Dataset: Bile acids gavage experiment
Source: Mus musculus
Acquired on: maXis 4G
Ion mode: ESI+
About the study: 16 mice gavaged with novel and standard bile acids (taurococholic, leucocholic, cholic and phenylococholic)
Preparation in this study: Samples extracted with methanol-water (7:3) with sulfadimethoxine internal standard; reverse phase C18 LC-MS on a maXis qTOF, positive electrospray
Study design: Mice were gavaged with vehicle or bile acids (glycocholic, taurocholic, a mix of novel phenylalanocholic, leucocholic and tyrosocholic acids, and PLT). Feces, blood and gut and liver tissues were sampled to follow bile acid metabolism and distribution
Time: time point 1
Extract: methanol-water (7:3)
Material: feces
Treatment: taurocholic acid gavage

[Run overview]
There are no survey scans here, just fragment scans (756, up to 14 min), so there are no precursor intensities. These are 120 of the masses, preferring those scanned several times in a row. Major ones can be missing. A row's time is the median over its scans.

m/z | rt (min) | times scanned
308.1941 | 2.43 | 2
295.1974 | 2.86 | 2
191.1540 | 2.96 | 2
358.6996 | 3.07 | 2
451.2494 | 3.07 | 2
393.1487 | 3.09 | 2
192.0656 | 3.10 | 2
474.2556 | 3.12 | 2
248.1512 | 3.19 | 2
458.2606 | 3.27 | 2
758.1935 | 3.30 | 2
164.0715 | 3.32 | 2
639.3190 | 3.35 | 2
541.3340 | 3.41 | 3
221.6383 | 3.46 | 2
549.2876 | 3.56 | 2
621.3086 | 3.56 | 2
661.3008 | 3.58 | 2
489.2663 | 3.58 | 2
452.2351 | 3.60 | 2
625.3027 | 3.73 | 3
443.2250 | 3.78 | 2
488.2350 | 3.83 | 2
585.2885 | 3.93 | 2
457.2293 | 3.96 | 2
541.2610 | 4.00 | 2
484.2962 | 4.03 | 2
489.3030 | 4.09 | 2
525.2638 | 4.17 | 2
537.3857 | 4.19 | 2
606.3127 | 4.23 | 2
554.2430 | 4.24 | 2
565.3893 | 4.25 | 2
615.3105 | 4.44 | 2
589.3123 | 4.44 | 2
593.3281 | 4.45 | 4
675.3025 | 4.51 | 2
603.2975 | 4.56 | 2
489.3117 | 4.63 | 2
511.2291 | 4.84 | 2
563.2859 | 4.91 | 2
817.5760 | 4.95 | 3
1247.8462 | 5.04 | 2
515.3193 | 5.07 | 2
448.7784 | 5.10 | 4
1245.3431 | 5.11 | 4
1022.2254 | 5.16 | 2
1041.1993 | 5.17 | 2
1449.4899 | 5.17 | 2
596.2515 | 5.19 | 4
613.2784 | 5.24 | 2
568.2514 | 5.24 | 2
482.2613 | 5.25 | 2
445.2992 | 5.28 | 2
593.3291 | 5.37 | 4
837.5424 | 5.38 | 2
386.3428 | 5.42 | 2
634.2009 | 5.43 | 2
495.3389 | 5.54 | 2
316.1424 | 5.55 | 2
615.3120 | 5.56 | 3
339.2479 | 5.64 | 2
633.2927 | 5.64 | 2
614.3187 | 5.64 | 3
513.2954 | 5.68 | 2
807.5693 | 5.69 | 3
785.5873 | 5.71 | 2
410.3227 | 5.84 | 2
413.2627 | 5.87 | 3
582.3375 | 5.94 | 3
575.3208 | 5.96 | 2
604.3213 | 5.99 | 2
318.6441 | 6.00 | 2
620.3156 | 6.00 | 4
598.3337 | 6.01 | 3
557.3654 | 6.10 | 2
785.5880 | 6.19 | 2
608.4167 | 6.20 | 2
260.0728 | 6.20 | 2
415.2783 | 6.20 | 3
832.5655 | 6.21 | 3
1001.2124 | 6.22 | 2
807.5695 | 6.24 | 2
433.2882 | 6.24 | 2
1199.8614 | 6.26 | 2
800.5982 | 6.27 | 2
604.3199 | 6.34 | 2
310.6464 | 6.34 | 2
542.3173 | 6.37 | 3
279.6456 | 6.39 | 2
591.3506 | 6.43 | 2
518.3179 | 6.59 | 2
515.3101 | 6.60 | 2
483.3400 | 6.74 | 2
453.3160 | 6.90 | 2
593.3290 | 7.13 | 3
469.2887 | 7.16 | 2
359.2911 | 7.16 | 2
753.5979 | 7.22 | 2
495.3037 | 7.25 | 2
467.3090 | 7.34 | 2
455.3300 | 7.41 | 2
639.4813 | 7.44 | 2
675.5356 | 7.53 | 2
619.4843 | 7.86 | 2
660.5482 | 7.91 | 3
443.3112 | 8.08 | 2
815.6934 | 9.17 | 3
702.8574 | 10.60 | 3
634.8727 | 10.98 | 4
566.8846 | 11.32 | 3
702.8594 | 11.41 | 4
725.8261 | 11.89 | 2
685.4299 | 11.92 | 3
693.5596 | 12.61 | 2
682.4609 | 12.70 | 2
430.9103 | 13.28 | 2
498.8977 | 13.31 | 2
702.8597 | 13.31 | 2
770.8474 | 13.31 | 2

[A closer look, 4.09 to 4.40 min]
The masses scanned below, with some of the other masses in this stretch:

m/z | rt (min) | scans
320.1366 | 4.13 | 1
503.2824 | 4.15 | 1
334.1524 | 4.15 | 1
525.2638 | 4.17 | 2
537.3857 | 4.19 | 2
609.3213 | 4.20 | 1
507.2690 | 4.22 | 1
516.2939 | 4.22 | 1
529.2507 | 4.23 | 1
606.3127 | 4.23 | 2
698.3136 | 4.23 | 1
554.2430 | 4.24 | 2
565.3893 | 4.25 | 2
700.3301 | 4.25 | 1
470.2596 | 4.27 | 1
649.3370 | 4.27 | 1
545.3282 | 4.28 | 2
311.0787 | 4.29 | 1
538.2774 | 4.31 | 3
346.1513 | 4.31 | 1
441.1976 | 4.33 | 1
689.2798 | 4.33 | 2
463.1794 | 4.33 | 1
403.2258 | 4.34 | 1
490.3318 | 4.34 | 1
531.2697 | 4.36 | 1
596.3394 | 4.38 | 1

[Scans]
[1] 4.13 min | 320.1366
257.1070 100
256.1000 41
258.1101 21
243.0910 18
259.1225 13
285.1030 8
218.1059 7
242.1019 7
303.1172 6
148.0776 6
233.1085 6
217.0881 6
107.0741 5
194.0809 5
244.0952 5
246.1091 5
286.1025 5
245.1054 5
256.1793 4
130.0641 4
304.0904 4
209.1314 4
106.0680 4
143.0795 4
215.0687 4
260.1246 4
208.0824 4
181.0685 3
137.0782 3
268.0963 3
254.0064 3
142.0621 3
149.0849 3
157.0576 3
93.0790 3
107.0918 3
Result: Likely formula C19H17N3O2 ([M+H]+, ion C19H18N3O2+).
Peaks:
m/z 233.1085 C16H13N2+ loss of C3H5NO2
m/z 243.0910 C17H11N2+ loss of C2H7NO2
m/z 256.1000 C18H12N2+•
m/z 257.1070 C18H13N2+ loss of CH5NO2
m/z 259.1225 C18H15N2+ loss of CH3NO2
m/z 285.1030 C19H13N2O+ loss of H2O + NH3
Structure candidates for C19H17N3O2 [M+H]+, most likely first:
2-amino-3-[2-(1H-indol-3-yl)-1H-indol-3-yl]propanoic acid, NC(Cc1c(-c2c[nH]c3ccccc23)[nH]c2ccccc12)C(=O)O (17%)
not listed (83%)

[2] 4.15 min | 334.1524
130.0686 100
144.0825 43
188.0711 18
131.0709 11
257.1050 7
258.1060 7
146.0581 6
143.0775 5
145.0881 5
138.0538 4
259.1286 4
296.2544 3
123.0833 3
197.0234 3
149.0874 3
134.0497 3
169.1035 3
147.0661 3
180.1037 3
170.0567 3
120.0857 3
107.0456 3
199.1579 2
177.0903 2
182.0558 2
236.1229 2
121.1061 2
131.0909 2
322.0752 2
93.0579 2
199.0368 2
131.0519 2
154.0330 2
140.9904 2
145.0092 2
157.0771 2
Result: Ion formula C20H20N3O2+; adduct and structure open. This scan alone may not settle the call. Much of the strong signal is not assigned to this ion.

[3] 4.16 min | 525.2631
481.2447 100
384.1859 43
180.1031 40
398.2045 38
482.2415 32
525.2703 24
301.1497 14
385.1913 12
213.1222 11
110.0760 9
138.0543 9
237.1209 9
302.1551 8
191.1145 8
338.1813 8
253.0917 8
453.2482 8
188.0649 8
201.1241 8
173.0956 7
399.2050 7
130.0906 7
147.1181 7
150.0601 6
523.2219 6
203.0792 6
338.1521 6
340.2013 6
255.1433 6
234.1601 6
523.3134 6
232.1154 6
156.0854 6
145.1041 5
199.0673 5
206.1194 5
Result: Likely formula C26H38N4O6 ([M+Na]+, ion C26H38N4NaO6+). This ion alone may not settle the call.
Peaks:
m/z 138.0543 C7H8NO2+
m/z 147.1181 C11H15+
m/z 173.0956 C12H13O+
m/z 180.1031 C10H14NO2+
m/z 188.0649 C4H11N3NaO4+
m/z 206.1194 C12H16NO2+
m/z 232.1154 C8H19NNaO5+
m/z 234.1601 C13H20N3O+
m/z 255.1433 C9H20N4NaO3+
m/z 384.1859 C25H24N2O2+•
m/z 398.2045 C20H29N3NaO4+
m/z 482.2415 C25H35N2NaO6+•
m/z 525.2703 C26H38N4NaO6+ precursor

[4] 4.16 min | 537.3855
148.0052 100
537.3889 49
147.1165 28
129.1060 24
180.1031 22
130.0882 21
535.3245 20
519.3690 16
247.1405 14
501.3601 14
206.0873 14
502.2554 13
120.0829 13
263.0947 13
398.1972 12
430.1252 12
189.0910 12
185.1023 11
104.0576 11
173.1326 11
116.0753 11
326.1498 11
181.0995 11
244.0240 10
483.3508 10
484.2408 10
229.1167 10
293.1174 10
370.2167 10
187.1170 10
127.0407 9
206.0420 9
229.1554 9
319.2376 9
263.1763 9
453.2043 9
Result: Ion formula C30H53N2O6+; adduct and structure open. This scan alone may not settle the call. Much of the strong signal is not assigned to this ion.

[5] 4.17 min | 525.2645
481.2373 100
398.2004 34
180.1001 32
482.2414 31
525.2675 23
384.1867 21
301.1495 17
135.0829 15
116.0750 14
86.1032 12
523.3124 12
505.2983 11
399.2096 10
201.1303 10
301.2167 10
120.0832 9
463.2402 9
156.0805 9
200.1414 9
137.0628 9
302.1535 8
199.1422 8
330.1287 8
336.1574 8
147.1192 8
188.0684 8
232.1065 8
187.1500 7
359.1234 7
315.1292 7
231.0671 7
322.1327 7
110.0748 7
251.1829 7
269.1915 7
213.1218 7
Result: Ion formula C26H38N4NaO6+; adduct and structure open. This ion alone may not settle the call.

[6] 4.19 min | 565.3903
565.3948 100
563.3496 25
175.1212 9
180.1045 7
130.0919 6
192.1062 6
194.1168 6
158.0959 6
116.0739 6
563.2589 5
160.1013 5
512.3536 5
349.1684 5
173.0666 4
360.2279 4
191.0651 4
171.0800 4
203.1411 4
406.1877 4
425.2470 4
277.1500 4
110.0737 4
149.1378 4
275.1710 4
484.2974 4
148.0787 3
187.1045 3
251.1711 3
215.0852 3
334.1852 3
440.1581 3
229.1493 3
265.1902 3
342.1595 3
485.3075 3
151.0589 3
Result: Ion formula C30H53N4O6+; adduct and structure open. This scan alone may not settle the call.

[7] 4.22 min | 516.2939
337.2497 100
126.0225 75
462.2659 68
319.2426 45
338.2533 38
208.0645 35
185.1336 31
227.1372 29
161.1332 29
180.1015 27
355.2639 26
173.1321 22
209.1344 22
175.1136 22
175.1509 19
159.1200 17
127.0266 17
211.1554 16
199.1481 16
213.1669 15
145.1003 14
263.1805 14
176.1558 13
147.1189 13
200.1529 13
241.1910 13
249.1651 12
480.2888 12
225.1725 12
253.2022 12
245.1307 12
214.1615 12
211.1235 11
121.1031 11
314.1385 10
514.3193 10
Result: Ion formula C26H46NO7S+; adduct and structure open. Likely class: Steroids and steroid derivatives.
Peaks:
m/z 126.0225 C2H8NO3S+
m/z 145.1003 C11H13+
m/z 159.1200 C9H19S+
m/z 161.1332 C12H17+
m/z 173.1321 C13H17+
m/z 175.1509 C10H23S+
m/z 176.1558 C13H20+•
m/z 180.1015 C10H14NO2+
m/z 185.1336 C14H17+
m/z 199.1481 C15H19+
m/z 208.0645 C7H14NO4S+
m/z 213.1669 C13H25S+
m/z 214.1615 C12H24NS+
m/z 249.1651 C19H21+
m/z 263.1805 C20H23+
m/z 319.2426 C24H31+
m/z 355.2639 C24H35O2+
m/z 462.2659 C26H40NO4S+ loss of 3 H2O

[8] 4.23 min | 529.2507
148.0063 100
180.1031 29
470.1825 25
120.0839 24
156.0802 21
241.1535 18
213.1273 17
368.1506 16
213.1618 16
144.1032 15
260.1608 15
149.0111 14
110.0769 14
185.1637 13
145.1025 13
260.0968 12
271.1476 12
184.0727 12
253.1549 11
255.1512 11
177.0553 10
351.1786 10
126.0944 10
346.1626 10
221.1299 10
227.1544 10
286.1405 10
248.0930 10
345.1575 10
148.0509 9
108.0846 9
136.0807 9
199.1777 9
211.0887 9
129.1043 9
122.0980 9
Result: Neutral losses: C3H9N to 470.1825. Fragments with one fitting formula: 145.1025 C11H13+, 144.1032 C7H14NO2+.

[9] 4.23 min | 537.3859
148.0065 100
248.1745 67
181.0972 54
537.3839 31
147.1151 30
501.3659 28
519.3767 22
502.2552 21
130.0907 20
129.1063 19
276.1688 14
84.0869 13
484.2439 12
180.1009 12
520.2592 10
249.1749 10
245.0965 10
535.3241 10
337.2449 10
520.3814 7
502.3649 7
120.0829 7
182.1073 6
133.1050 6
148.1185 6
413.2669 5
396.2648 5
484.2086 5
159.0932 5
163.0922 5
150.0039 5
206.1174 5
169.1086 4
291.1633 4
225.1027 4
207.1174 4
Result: Likely formula C30H52N2O6 ([M+H]+, ion C30H53N2O6+). Much of the strong signal is not assigned to this ion.

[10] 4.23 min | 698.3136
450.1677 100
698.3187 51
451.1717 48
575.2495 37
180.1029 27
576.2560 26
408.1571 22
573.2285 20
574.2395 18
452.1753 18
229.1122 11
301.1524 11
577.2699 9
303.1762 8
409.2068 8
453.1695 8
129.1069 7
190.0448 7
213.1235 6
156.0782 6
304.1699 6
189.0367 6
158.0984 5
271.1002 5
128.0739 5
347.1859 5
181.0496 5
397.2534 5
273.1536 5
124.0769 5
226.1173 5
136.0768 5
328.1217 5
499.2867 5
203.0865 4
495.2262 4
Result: Ion formula probably C35H48N5O8S+.
Peaks:
m/z 124.0769 C7H10NO+
m/z 136.0768 C8H10NO+
m/z 180.1029 C10H14NO2+
m/z 181.0496 C9H9O4+
m/z 213.1235 C10H17N2O3+
m/z 229.1122 C9H17N4OS+
m/z 273.1536 C14H25O3S+
m/z 574.2395 C32H36N3O5S+
m/z 698.3187 C35H48N5O8S+ precursor
Structure candidates for C35H47N5O8S [M+H]+, most likely first:
C=CC1=C(C)C(Cc2[nH]c(Cc3[nH]c(CC4NC(=O)C(CC)=C4C)c(C)c3CCC(=O)O)c(CCC(=O)NCCS(=O)(=O)O)c2C)NC1=O (in silico) (15%)
not listed (85%)

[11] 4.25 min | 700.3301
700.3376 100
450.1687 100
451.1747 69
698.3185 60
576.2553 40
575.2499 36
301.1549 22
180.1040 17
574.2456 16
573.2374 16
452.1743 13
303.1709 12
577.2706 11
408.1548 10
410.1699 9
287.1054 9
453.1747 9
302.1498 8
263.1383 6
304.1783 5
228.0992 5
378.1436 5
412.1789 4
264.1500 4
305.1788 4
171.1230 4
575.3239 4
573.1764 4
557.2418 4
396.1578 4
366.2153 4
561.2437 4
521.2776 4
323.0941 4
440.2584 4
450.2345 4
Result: Tentatively CC(CCC(=O)NCCS(=O)(=O)O)C1CCC2C3C(O)CC4CC(OC5OC(CO)C(O)C(O)C5O)CCC4(C)C3CC(O)C12C or a related isomer (C32H55NO12S, [M+Na]+). Likely class: Steroids and steroid derivatives. This ion alone may not settle the call.
Peaks:
m/z 228.0992 C12H15NNaO2+
m/z 305.1788 C15H29O4S+
m/z 378.1436 C12H28NO10S+
m/z 408.1548 C13H30NO11S+
m/z 451.1747 C21H32NaO7S+
m/z 700.3376 C32H55NNaO12S+ precursor

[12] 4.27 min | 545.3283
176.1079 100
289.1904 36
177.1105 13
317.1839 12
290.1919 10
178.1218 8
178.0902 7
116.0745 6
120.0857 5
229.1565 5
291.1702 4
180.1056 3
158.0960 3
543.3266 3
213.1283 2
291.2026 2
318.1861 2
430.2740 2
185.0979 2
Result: Likely formula C29H44N4O6 ([M+H]+, ion C29H45N4O6+).
Peaks:
m/z 176.1079 C11H14NO+
m/z 229.1565 C11H21N2O3+
m/z 289.1904 C17H25N2O2+
m/z 291.1702 C16H23N2O3+

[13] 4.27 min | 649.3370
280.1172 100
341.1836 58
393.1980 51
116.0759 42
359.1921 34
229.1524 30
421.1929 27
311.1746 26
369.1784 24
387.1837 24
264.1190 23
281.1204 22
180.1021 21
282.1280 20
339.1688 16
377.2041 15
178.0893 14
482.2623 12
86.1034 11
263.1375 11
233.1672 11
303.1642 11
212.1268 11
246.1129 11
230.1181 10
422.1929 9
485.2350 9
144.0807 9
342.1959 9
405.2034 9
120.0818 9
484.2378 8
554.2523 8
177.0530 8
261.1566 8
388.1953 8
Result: Likely formula C32H48N4O10 ([M+H]+, ion C32H49N4O10+).
Peaks:
m/z 120.0818 C8H10N+
m/z 144.0807 C10H10N+
m/z 180.1021 C10H14NO2+
m/z 212.1268 C9H16N4O2+•
m/z 230.1181 C14H16NO2+
m/z 246.1129 C14H16NO3+
m/z 261.1566 C10H21N4O4+
m/z 264.1190 C9H18N3O6+
m/z 303.1642 C21H21NO+•
m/z 311.1746 C19H23N2O2+
m/z 342.1959 C23H24N3+
m/z 377.2041 C15H29N4O7+
m/z 387.1837 C22H27O6+
m/z 393.1980 C15H29N4O8+
m/z 405.2034 C21H29N2O6+
m/z 421.1929 C16H29N4O9+
m/z 422.1929 C20H28N3O7+
m/z 554.2523 C29H36N3O8+

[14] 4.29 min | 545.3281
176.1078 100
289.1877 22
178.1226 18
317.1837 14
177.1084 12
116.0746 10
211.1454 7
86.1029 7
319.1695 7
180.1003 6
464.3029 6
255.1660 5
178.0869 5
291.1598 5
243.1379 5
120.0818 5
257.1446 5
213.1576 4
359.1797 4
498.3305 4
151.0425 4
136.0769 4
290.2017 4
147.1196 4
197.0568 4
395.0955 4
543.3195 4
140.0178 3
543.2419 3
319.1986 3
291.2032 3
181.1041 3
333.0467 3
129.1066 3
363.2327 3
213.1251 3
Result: Likely formula C29H44N4O6 ([M+H]+, ion C29H45N4O6+). This scan alone may not settle the call.
Peaks:
m/z 120.0818 C8H10N+
m/z 176.1078 C11H14NO+
m/z 178.0869 C10H12NO2+
m/z 178.1226 C11H16NO+
m/z 211.1454 C11H19N2O2+
m/z 243.1379 C16H19O2+
m/z 255.1660 C8H23N4O5+
m/z 257.1446 C7H21N4O6+
m/z 289.1877 C12H25N4O4+
m/z 317.1837 C13H25N4O5+
m/z 464.3029 C26H42NO6+ loss of C3H3N3

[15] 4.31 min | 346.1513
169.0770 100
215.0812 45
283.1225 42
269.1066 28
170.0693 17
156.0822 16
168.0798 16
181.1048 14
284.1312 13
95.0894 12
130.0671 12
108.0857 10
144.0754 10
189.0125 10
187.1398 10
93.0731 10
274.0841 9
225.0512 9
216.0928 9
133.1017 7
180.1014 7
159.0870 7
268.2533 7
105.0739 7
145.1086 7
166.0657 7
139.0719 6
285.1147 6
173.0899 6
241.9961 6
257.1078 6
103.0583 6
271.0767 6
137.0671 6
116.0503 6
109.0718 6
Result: Fragments with one fitting formula: 133.1017 C10H13+, 116.0503 C8H6N+.

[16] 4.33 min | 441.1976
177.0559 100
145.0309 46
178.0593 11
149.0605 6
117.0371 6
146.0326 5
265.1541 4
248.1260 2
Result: C24H28N2O6, seen as [M+H]+; assigned to Diferuloyl putrescine, COc1cc(C=CC(=O)NCCCCNC(=O)C=Cc2ccc(O)c(OC)c2)ccc1O. Likely class: Cinnamic acids and derivatives.
Peaks:
m/z 149.0605 C9H9O2+ (piece *C=Cc1ccc(O)c(OC)c1)
m/z 177.0559 C10H9O3+ feruloyl acylium
Structure candidates for C24H28N2O6 [M+H]+, most likely first:
Diferuloyl putrescine, COc1cc(C=CC(=O)NCCCCNC(=O)C=Cc2ccc(O)c(OC)c2)ccc1O (93%)
not listed (7%)

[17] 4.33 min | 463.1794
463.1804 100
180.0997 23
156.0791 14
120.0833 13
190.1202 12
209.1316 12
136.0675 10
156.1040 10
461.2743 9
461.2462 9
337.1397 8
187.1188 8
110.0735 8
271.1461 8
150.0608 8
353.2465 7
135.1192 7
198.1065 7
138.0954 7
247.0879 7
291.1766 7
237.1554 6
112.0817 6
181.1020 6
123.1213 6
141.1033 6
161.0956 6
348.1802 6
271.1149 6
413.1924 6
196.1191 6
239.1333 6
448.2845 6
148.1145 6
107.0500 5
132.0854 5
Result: Elutes with scan 16, and together they fit one molecule, C24H28N2O6, as [M+H]+ there and [M+Na]+ here. Without that clue: Fragments with one fitting formula: 141.1033 C7H13N2O+, 107.0500 C7H7O+.

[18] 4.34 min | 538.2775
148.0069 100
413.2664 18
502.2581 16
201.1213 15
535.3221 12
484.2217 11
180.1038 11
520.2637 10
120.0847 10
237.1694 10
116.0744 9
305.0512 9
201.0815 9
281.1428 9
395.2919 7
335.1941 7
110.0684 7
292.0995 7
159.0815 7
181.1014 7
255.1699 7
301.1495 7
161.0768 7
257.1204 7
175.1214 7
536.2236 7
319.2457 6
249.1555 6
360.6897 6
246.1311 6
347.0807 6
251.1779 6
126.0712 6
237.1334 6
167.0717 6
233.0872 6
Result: Likely formula C26H45NO7S ([M+Na]+, ion C26H45NNaO7S+).
Peaks:
m/z 120.0847 C5H14NS+
m/z 148.0069 C4H6NO3S+
m/z 159.0815 C11H11O+
m/z 167.0717 C9H11O3+
m/z 237.1334 C10H21O6+
m/z 237.1694 C11H25O5+
m/z 281.1428 C12H25O5S+
m/z 395.2919 C25H40NaO2+
m/z 413.2664 C24H38NaO4+
Structure candidates for C26H45NO7S [M+Na]+, most likely first:
taurohyocholic acid, CC(CCC(=O)NCCS(=O)(=O)O)C1CCC2C3C(O)C(O)C4CC(O)CCC4(C)C3CCC12C (8%)
Taurocholic acid, CC(CCC(=O)NCCS(=O)(=O)O)C1CCC2C3C(O)CC4CC(O)CCC4(C)C3CC(O)C12C (5%)
CC(CCC(=O)NCCS(=O)(=O)O)C1CCC2C3(O)CCC4CC(O)CCC4(C)C3CC(O)C12C (4%)
not listed (83%)

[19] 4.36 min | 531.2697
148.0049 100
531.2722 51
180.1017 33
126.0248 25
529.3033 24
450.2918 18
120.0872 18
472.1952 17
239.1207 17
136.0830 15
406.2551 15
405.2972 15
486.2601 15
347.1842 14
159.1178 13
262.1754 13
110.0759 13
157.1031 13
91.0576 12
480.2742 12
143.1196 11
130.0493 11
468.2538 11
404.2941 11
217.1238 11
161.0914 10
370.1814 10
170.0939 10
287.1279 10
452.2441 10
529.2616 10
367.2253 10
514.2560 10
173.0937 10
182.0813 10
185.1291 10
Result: Ion formula probably C23H44N2NaO8S+. This ion alone may not settle the call.
Peaks:
m/z 91.0576 C4H11S+
m/z 126.0248 C5H6N2S+•
m/z 130.0493 C5H8NO3+
m/z 148.0049 C2H7NNaO3S+
m/z 159.1178 C12H15+
m/z 161.0914 C6H13N2O3+
m/z 173.0937 C10H14NaO+
m/z 180.1017 C10H14NO2+
m/z 182.0813 C9H12NO3+
m/z 217.1238 C14H17O2+
m/z 262.1754 C17H26S+•
m/z 405.2972 C20H41N2O6+
m/z 406.2551 C21H37NNaO5+
m/z 450.2918 C22H44NO6S+ loss of CNNaO2
m/z 452.2441 C22H39NNaO5S+ loss of CH5NO3
m/z 472.1952 C20H35NNaO8S+ loss of C3H9N
m/z 531.2722 C23H44N2NaO8S+ precursor

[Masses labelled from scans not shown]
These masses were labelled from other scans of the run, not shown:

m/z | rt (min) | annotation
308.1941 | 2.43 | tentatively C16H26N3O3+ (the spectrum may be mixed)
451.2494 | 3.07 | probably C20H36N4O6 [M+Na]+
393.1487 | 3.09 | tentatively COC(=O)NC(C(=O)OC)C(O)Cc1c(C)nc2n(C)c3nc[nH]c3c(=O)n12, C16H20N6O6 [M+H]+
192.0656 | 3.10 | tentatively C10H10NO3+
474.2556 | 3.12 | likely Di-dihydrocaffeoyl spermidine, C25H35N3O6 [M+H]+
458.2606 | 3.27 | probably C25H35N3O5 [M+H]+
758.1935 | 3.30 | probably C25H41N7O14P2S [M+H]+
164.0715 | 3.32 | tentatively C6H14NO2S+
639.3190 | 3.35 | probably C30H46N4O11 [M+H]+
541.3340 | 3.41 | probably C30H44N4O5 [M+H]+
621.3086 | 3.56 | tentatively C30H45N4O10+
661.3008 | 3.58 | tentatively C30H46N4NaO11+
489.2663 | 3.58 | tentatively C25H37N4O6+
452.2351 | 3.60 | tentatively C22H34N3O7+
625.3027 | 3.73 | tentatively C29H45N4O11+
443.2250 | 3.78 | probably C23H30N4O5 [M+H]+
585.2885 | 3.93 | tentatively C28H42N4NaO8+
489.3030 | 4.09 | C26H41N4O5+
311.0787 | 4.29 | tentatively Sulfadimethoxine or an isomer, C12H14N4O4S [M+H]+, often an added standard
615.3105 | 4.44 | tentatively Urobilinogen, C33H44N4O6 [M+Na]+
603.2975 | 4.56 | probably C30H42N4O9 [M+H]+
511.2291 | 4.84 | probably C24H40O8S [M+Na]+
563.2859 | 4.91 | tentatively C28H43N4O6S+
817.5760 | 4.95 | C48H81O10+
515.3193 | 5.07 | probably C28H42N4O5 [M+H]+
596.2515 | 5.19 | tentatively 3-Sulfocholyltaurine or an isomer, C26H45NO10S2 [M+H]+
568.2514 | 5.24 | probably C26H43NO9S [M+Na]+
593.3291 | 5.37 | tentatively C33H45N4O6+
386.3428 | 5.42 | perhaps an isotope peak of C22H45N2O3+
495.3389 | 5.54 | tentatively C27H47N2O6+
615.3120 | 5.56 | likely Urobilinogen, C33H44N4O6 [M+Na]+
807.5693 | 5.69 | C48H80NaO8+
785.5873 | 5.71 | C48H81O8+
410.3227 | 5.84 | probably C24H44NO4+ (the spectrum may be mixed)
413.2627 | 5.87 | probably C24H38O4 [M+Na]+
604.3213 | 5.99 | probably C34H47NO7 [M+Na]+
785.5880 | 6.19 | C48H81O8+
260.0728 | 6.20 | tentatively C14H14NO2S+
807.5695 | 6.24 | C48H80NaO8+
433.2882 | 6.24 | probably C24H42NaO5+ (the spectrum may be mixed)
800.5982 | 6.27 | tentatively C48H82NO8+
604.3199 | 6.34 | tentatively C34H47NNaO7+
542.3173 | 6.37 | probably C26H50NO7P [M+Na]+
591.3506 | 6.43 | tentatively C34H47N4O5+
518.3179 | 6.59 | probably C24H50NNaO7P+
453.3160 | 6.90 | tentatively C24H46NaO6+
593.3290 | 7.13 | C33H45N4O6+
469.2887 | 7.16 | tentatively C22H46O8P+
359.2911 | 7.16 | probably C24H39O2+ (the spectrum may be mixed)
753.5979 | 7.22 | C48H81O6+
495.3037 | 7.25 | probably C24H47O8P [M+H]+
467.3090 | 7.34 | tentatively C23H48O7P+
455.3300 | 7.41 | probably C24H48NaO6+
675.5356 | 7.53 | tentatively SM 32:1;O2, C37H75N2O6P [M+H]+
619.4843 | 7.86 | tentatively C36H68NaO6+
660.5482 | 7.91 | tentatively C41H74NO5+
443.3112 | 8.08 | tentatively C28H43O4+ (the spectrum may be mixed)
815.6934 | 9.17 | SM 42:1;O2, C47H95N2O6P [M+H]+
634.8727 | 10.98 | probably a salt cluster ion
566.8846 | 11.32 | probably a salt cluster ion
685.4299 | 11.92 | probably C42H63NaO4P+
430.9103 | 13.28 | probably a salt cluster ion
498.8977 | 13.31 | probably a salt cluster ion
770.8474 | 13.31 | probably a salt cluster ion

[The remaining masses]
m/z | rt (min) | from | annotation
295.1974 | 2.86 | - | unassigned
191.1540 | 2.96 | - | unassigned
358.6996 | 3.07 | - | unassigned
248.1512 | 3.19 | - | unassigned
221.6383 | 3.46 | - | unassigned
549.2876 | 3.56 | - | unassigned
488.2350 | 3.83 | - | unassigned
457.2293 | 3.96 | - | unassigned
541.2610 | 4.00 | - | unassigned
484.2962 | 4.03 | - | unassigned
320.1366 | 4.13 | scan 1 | probably C19H17N3O2 [M+H]+
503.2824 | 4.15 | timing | probably [M+H]+ of the molecule that gives 525.2638 (C26H38N4O6)
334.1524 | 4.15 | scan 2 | probably C20H20N3O2+ (the spectrum may be mixed)
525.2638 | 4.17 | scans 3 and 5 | probably C26H38N4O6 [M+Na]+
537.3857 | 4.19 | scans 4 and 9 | probably C30H52N2O6 [M+H]+ (the spectrum may be mixed)
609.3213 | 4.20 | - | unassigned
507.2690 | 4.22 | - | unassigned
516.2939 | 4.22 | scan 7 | C26H46NO7S+
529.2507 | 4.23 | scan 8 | unassigned
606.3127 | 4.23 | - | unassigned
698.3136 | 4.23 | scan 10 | tentatively C35H48N5O8S+
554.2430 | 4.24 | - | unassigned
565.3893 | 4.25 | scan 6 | probably C30H53N4O6+
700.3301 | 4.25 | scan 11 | tentatively CC(CCC(=O)NCCS(=O)(=O)O)C1CCC2C3C(O)CC4CC(OC5OC(CO)C(O)C(O)C5O)CCC4(C)C3CC(O)C12C or an isomer, C32H55NO12S [M+Na]+
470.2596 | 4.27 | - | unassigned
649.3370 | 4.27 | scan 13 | probably C32H48N4O10 [M+H]+
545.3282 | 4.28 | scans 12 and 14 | probably C29H44N4O6 [M+H]+
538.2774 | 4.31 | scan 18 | probably C26H45NO7S [M+Na]+
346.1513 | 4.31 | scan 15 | unassigned
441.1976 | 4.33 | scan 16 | Diferuloyl putrescine, C24H28N2O6 [M+H]+
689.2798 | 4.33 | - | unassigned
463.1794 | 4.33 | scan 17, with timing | probably [M+Na]+ of the molecule that gives 441.1976 (Diferuloyl putrescine)
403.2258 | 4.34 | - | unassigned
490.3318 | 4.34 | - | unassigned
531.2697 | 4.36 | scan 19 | tentatively C23H44N2NaO8S+
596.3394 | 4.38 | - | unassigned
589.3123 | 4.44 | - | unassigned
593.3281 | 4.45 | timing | probably [M+H]+ of the molecule that gives 615.3105 (tentatively Urobilinogen)
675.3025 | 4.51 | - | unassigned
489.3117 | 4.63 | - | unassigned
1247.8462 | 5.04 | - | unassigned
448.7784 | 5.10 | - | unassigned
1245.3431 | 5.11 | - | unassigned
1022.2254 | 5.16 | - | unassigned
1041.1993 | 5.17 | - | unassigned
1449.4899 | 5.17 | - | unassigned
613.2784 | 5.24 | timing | probably [M+NH4]+ of the molecule that gives 596.2515 (tentatively 3-Sulfocholyltaurine or an isomer)
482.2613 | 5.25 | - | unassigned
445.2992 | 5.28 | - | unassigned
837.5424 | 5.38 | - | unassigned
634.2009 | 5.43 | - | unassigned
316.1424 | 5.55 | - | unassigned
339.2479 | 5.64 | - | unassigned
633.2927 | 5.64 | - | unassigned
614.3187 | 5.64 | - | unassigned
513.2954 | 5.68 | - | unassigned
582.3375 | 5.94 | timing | probably [M+H]+ of the molecule that gives 604.3213 (C34H47NO7)
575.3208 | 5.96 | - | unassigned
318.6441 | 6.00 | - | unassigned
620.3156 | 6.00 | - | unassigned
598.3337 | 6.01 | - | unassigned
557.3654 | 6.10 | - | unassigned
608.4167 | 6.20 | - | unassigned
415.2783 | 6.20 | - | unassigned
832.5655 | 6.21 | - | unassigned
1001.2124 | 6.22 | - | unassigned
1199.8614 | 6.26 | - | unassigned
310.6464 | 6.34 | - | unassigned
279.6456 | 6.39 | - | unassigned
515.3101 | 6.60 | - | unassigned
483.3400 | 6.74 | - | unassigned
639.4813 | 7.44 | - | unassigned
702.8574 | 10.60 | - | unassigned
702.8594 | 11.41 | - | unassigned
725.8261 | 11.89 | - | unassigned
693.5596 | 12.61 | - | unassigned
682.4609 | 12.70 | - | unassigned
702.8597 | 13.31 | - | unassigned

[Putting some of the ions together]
- At 4.17 min, 2 masses probably come from one molecule, C26H38N4O6: 525.2638 [M+Na]+ and 503.2824 [M+H]+.
- At 4.33 min, 2 masses probably come from one molecule, Diferuloyl putrescine (C24H28N2O6): 441.1976 [M+H]+ and 463.1794 [M+Na]+.
- At 4.44 min, 2 masses probably come from one molecule, tentatively Urobilinogen (C33H44N4O6): 615.3105 [M+Na]+ and 593.3281 [M+H]+.
- At 5.19 min, 2 masses probably come from one molecule, tentatively 3-Sulfocholyltaurine or an isomer (C26H45NO10S2): 596.2515 [M+H]+ and 613.2784 [M+NH4]+.
- At 5.99 min, 2 masses probably come from one molecule, C34H47NO7: 604.3213 [M+Na]+ and 582.3375 [M+H]+.